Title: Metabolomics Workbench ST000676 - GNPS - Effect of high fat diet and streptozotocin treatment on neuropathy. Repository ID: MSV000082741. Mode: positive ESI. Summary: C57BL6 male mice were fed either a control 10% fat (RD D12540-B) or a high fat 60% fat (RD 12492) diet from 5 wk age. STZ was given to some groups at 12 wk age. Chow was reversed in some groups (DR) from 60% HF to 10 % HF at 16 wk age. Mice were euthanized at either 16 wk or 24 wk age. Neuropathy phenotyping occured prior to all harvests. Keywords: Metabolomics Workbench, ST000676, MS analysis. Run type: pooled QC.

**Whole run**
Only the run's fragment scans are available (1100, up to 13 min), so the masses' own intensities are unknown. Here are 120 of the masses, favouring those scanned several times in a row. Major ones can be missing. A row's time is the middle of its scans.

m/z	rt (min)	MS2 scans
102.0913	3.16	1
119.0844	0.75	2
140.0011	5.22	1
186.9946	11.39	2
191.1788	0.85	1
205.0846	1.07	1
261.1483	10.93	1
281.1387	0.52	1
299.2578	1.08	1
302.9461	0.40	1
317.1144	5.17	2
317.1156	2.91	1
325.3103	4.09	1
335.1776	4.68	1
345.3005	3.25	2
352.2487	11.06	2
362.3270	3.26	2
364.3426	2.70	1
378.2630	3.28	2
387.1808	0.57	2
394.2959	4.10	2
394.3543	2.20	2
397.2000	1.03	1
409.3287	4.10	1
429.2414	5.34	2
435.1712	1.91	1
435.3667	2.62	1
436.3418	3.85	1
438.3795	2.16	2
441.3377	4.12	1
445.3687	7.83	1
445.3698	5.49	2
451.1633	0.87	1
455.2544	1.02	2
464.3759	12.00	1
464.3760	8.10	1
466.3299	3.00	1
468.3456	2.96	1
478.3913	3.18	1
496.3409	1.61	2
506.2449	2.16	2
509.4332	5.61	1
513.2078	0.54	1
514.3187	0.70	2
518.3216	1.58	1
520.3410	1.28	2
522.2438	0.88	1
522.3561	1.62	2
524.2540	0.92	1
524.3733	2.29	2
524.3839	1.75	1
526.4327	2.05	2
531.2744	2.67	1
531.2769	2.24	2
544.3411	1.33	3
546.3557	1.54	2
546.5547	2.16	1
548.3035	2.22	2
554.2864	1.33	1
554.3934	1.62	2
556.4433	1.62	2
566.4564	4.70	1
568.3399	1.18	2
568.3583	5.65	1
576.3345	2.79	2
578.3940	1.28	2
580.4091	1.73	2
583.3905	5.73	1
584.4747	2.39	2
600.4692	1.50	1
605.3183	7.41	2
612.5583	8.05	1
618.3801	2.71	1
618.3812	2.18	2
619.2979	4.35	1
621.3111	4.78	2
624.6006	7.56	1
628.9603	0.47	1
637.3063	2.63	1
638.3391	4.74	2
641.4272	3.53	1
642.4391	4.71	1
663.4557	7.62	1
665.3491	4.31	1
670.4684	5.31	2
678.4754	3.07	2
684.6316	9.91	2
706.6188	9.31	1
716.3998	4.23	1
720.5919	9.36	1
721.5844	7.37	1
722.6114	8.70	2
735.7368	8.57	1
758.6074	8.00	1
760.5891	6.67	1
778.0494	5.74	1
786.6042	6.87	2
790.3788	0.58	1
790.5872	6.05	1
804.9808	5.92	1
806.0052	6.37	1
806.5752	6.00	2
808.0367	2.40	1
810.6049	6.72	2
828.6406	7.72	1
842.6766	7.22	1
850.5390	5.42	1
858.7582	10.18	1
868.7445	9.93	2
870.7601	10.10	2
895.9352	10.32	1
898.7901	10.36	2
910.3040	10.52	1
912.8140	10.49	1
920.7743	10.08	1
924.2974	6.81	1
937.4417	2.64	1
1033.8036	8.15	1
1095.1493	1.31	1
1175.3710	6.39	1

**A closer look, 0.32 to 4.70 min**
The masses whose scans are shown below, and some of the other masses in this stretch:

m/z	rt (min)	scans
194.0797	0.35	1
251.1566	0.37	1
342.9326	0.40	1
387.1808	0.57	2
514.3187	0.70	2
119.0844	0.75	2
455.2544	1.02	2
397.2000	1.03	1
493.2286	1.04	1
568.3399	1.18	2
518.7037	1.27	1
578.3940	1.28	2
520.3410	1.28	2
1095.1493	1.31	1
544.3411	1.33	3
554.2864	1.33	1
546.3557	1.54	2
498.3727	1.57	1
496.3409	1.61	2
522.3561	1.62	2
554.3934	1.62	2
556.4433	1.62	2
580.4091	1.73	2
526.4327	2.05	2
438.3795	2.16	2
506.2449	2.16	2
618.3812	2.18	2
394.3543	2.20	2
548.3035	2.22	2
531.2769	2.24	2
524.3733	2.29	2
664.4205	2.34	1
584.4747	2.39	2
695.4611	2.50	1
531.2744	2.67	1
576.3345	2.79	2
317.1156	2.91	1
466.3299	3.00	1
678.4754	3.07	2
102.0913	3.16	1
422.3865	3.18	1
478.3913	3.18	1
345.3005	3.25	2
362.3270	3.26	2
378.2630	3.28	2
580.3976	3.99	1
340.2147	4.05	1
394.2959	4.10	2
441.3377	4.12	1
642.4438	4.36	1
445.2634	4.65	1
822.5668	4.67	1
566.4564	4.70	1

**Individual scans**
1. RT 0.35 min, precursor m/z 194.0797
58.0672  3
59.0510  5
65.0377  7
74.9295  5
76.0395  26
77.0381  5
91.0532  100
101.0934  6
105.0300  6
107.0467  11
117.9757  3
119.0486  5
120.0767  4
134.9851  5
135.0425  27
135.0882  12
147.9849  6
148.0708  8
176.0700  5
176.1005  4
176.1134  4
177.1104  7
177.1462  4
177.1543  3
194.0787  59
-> Best ion formula, uncertain: C8H13NNaO3+.
Assigned peaks: 65.0377 C5H5+ (loss of C3H8NNaO3) | 76.0395 C2H6NO2+ (loss of C6H7NaO) | 77.0381 C6H5+ | 91.0532 C7H7+ | 105.0300 C5H6NaO+ (loss of C3H7NO2) | 107.0467 C5H8NaO+ (loss of C3H5NO2) | 119.0486 C8H7O+ | 194.0787 precursor

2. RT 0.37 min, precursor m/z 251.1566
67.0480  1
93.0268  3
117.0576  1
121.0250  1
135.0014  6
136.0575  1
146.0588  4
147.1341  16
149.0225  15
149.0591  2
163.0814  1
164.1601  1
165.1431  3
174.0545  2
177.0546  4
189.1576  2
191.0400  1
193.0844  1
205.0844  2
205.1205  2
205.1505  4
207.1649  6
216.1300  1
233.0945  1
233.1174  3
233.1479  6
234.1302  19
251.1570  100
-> Precursor loses CO2 to 207.1649, CH2O2 to 205.1505.

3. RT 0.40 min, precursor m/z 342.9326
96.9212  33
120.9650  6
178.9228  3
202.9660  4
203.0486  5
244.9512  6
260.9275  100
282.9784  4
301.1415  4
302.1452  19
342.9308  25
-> Likely inorganic or metal-containing ion.

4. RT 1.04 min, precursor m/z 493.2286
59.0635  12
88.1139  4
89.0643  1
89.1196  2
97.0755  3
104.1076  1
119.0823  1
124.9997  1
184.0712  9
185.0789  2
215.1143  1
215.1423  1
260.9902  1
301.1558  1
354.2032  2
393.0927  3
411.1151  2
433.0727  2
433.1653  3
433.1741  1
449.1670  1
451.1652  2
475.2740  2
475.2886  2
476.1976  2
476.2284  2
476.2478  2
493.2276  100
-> Precursor loses NH3 to 476.1976. Low-mass fragments fit 104.1076 C5H14NO+, 97.0755 C5H9N2+.

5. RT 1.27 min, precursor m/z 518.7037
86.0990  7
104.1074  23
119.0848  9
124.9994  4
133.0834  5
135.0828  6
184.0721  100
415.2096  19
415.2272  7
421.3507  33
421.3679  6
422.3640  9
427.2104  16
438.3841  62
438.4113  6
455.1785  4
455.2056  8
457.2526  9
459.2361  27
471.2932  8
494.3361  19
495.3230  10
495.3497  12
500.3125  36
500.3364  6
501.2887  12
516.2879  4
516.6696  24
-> Low-mass fragments fit 119.0848 C9H11+, 104.1074 C5H14NO+. Often a marker: 104.1074 (choline); isomers are possible.

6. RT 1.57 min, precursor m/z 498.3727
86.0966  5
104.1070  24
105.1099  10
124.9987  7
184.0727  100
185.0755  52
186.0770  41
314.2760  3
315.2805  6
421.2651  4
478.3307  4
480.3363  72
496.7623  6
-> Low-mass fragments fit 104.1070 C5H14NO+, 86.0966 C5H12N+. Often a marker: 104.1070 (choline); isomers are possible.

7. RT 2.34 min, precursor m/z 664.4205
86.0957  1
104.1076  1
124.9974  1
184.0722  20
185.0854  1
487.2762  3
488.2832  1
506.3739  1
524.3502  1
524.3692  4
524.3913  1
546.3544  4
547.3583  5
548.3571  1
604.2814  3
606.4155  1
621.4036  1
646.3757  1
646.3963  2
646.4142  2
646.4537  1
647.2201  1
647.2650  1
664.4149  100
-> Best ion formula, uncertain: C33H63NO10P+.
Assigned peaks: 86.0957 C5H12N+ | 104.1076 C5H14NO+ | 184.0722 C5H15NO4P+ | 506.3739 C30H53NO3P+ | 524.3692 C26H55NO7P+ (loss of C7H8O3) | 524.3913 C30H54NO6+ (loss of C3H9O4P) | 546.3544 C28H53NO7P+ (loss of C5H10O3) | 664.4149 precursor

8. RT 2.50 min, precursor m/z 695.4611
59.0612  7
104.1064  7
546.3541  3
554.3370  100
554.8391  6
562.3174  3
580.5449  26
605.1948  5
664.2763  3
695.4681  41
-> Low-mass fragments fit 104.1064 C5H14NO+, 59.0612 C2H7N2+.

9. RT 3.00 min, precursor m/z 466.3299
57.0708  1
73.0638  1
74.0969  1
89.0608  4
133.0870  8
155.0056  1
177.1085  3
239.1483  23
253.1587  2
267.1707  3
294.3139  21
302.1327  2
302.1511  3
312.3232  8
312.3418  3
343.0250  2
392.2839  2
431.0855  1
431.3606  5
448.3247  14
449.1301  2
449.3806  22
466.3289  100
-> Ion formula C23H49NO6P+; adduct and structure open. This scan alone may not settle the call.

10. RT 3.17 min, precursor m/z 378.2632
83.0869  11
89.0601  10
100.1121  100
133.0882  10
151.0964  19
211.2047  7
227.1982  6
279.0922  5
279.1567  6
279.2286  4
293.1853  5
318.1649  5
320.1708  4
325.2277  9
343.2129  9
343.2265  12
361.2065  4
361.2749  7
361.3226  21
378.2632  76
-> C22H36NO4+; most likely C22H35NO4 as [M+H]+. No structure assigned. Likely class: Benzene and substituted derivatives. This scan alone may not settle the call.
Structure candidates for C22H35NO4 [M+H]+, most likely first: 0.11 CCCCCCCCOC(=O)c1ccccc1C(=O)OCCN(CC)CC | 0.89 not listed
Assigned peaks: 100.1121 C6H14N+ | 151.0964 C6H15O4+ | 211.2047 C14H27O+ (loss of C8H9NO3) | 227.1982 C14H27O2+ (loss of C8H9NO2) | 279.1567 C16H23O4+ (loss of C6H13N) | 343.2265 C22H31O3+ (loss of H2O + NH3) | 378.2632 precursor

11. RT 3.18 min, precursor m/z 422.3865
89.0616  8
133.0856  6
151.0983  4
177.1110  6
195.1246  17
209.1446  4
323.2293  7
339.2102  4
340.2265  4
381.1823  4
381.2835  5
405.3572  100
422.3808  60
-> Tentatively 2-[2-[2-(2-pentadecoxyethoxy)ethoxy]ethoxy]ethanol, CCCCCCCCCCCCCCCOCCOCCOCCOCCO or a related isomer (C23H48O5, [M+NH4]+).
Assigned peaks: 405.3572 C23H49O5+ (loss of NH3) | 422.3808 precursor

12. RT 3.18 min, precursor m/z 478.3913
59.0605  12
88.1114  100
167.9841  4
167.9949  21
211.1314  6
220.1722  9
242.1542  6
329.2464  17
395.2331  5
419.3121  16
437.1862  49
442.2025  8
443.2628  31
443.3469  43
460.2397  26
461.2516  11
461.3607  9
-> Low-mass fragments fit 88.1114 C5H14N+, 59.0605 C2H7N2+.

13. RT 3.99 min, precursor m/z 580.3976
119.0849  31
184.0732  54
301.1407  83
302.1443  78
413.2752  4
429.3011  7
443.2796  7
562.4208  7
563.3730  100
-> Ranked ion formulas (unconfirmed): C29H59NO8P+, score 0.56. If C29H59NO8P+: fragment formulas: 563.3730 C29H56O8P+, 429.3011 C27H41O4+, 184.0732 C5H15NO4P+, 119.0849 C9H11+.

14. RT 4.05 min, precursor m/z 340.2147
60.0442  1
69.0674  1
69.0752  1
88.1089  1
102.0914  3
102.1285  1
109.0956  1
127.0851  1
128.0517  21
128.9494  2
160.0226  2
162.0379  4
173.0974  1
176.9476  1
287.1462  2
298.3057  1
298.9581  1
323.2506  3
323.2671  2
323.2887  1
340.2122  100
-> Low-mass fragments fit 102.1285 C6H16N+, 60.0442 C2H6NO+.

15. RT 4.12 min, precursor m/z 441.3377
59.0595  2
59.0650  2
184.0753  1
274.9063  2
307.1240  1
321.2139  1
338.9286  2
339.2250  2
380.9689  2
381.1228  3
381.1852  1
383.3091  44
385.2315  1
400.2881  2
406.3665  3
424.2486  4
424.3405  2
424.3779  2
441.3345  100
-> Best ion formula, uncertain: C29H45O3+. The call may need more than this one scan.

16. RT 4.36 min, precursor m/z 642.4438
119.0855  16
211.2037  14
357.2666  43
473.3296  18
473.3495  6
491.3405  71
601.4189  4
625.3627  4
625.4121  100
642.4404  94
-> Precursor loses NH3 to 625.4121. Low-mass fragments fit 119.0855 C9H11+.

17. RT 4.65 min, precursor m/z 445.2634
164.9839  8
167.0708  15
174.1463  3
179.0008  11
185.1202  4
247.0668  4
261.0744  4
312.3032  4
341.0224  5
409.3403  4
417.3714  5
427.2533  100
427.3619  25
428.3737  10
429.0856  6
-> Ranked ion formulas (unconfirmed): C26H38ClN2O2+, score 0.17.

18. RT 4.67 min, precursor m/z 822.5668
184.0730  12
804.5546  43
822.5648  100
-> C46H81NO9P+; most likely C46H80NO9P as [M+H]+. No structure assigned.
Assigned peaks: 184.0730 C5H15NO4P+ | 804.5546 C46H79NO8P+ (loss of H2O) | 822.5648 precursor

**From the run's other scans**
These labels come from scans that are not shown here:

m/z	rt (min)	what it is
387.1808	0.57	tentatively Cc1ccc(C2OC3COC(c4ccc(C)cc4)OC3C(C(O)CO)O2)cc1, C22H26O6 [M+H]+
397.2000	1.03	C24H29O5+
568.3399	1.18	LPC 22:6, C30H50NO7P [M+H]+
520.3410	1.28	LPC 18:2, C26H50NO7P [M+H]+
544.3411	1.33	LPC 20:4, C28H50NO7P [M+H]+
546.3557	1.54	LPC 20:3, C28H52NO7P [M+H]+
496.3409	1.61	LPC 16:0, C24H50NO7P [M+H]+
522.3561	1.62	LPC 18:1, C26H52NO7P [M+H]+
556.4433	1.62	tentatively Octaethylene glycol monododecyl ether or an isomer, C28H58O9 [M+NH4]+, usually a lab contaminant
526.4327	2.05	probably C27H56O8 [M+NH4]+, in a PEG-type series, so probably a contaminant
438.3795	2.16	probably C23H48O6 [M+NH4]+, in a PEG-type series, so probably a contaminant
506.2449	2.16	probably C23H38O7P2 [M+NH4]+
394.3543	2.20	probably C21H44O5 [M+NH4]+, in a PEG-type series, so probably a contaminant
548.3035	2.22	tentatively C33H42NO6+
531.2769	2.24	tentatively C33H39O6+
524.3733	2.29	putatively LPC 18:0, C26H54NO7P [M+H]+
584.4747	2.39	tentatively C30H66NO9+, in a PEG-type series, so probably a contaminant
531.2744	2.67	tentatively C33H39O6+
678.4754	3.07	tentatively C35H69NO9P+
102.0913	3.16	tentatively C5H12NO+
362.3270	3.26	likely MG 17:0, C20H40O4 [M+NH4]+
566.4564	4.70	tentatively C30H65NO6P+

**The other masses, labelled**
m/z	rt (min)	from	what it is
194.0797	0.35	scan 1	tentatively C8H13NNaO3+
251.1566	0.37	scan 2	no label
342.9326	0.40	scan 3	probably an inorganic or metal-containing ion
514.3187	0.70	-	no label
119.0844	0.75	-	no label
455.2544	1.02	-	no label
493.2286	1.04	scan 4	no label
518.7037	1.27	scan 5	no label
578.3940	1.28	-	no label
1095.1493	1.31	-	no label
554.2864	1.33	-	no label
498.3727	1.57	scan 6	no label
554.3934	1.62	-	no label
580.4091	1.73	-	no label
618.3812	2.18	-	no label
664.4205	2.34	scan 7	tentatively C33H63NO10P+
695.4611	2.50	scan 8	no label
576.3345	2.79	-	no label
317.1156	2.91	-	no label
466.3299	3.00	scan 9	probably C23H49NO6P+
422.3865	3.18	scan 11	tentatively 2-[2-[2-(2-pentadecoxyethoxy)ethoxy]ethoxy]ethanol or an isomer, C23H48O5 [M+NH4]+, usually a lab contaminant
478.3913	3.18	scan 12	no label
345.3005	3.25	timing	probably [M+H]+ of the molecule that gives 362.3270 (likely MG 17:0)
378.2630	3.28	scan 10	probably C22H35NO4 [M+H]+
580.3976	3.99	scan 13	no label
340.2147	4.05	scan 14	no label
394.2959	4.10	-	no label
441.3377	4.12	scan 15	tentatively C29H45O3+
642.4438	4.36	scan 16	no label
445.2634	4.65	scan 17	no label
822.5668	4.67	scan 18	probably C46H80NO9P [M+H]+

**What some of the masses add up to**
- At 3.26 min, 2 masses probably come from one molecule, likely MG 17:0 (C20H40O4): 362.3270 [M+NH4]+ and 345.3005 [M+H]+.